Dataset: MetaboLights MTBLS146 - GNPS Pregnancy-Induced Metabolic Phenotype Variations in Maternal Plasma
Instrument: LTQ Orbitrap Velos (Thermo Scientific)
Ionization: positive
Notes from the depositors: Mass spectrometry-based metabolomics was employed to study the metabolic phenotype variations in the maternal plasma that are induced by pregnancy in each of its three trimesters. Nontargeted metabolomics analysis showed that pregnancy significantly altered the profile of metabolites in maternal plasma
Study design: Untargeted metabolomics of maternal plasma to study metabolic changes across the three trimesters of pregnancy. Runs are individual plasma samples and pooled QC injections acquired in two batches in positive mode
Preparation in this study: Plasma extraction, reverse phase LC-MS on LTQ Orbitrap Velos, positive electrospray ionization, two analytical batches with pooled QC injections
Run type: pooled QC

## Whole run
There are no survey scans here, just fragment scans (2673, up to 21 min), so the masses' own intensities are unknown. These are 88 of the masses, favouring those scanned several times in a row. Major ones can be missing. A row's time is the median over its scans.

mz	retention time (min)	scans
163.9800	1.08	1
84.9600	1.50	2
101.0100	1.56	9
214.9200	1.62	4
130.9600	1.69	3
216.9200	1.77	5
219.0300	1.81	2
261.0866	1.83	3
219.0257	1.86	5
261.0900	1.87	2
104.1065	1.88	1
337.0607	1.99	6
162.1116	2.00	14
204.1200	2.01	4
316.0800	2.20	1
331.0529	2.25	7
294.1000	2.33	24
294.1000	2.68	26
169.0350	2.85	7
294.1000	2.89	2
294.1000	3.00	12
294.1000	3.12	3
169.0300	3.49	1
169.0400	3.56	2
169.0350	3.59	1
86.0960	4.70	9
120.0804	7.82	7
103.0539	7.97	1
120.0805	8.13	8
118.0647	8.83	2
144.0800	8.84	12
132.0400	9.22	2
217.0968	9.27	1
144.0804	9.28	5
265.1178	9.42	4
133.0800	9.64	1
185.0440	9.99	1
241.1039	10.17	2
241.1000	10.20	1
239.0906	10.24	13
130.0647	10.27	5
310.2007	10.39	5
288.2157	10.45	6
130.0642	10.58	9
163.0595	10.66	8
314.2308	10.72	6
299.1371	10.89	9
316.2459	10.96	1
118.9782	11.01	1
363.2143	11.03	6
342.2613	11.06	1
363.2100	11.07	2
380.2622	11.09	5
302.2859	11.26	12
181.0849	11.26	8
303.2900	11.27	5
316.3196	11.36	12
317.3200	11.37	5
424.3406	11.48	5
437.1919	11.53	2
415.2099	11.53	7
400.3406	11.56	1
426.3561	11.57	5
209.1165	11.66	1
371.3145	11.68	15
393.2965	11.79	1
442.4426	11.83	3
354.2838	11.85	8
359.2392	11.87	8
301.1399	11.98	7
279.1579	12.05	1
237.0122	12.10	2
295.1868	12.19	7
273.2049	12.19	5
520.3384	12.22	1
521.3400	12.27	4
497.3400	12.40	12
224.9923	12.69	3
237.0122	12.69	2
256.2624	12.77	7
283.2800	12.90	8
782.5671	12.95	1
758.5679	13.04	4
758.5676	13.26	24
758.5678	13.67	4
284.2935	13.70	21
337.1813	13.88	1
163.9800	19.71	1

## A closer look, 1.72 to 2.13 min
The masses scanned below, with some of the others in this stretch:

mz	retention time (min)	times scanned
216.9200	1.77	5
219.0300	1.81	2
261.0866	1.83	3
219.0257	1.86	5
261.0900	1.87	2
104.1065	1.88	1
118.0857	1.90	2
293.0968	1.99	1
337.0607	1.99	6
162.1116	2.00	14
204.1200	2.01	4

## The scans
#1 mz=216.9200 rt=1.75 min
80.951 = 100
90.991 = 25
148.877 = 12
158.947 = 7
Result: Likely inorganic or metal-containing ion. (p = 0.80)

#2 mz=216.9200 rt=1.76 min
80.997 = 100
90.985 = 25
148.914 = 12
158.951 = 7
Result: Likely inorganic or metal-containing ion. This scan alone may not settle the call. (p = 0.78)

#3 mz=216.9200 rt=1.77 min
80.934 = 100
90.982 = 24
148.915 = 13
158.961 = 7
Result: Likely inorganic or metal-containing ion. This scan alone may not settle the call. (p = 0.78)

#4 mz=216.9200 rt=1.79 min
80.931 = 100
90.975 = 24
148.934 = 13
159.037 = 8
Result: Likely inorganic or metal-containing ion. (p = 0.65)

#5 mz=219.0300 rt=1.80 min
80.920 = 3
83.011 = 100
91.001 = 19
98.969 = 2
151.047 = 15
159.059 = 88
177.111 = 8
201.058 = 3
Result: Likely inorganic or metal-containing ion. This scan alone may not settle the call. (p = 0.78)

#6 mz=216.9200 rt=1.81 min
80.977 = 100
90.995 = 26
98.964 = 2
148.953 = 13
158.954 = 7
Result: Likely inorganic or metal-containing ion. (p = 0.80)

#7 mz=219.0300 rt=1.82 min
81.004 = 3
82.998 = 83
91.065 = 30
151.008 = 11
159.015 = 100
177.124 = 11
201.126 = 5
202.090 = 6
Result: Likely inorganic or metal-containing ion. This scan alone may not settle the call. (p = 0.78)

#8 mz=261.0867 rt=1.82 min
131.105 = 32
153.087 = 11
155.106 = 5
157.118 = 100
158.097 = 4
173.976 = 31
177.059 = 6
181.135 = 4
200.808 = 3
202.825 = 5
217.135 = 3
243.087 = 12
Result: Ion formula C8H18N2NaO4S+; adduct and structure open. This scan alone may not settle the call.

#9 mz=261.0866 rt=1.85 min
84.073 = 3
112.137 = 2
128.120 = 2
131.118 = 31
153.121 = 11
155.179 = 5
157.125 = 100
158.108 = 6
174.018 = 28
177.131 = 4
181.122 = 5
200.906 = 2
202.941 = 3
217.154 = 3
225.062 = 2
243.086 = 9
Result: Ion formula C8H18N2NaO4S+; adduct and structure open. This scan alone may not settle the call. Much of the strong signal is not assigned to this ion.

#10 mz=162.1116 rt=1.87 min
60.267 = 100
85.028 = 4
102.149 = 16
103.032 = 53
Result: Ion formula probably C7H16NO3+. This scan alone may not settle the call. Much of the strong signal is not assigned to this ion.

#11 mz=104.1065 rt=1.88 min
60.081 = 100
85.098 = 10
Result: Ion formula probably C5H14NO+. (p = 0.89).
Assigned peaks: 60.081: C3H10N+ (C2H4O lost)

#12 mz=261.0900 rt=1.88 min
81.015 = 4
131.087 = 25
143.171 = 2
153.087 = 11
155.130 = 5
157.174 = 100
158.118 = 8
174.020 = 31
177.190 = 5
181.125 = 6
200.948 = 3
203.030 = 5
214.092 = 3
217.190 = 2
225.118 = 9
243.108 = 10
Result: Ion formula probably C8H18N2NaO4S+. This scan alone may not settle the call. Much of the strong signal is not assigned to this ion.

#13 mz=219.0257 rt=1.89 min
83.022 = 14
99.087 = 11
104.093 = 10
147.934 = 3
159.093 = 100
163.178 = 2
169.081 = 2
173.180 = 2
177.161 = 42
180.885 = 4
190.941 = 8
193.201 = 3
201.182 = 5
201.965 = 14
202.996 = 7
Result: Likely inorganic or metal-containing ion. This scan alone may not settle the call. (p = 0.78)

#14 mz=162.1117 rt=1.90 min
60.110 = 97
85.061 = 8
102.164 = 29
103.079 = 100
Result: Ion formula probably C7H16NO3+. This scan alone may not settle the call. Much of the strong signal is not assigned to this ion.

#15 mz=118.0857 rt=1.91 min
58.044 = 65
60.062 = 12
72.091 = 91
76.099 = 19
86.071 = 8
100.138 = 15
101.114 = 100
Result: Ion formula probably C5H12NO2+. Much of the strong signal is not assigned to this ion.

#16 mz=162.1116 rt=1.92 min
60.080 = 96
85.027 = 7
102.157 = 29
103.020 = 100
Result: Ion formula C7H16NO3+; adduct and structure open. This scan alone may not settle the call. Much of the strong signal is not assigned to this ion.

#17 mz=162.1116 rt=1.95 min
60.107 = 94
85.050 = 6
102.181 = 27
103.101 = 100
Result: Ion formula probably C7H16NO3+. This scan alone may not settle the call. Much of the strong signal is not assigned to this ion.

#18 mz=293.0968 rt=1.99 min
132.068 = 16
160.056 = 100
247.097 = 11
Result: Ion formula probably C10H17N2O8+. This ion alone may not settle the call. Much of the strong signal is not assigned to this ion.

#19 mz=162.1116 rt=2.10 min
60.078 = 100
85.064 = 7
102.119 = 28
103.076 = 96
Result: Ion formula C7H16NO3+; adduct and structure open. Much of the strong signal is not assigned to this ion.

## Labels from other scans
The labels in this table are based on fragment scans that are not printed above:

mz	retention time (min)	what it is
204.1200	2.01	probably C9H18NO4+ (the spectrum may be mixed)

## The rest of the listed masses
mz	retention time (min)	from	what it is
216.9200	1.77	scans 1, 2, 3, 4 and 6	probably an inorganic or metal-containing ion
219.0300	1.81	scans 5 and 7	probably an inorganic or metal-containing ion
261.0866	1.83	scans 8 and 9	probably C8H18N2NaO4S+
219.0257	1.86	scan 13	probably an inorganic or metal-containing ion
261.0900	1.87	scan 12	tentatively C8H18N2NaO4S+ (the spectrum may be mixed)
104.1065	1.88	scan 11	tentatively C5H14NO+
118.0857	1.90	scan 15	tentatively C5H12NO2+ (the spectrum may be mixed)
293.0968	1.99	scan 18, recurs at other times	tentatively C10H17N2O8+ (the spectrum may be mixed) (perhaps background, or a peak's tail)
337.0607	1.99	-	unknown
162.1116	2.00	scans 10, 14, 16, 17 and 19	tentatively C7H16NO3+ (the spectrum may be mixed)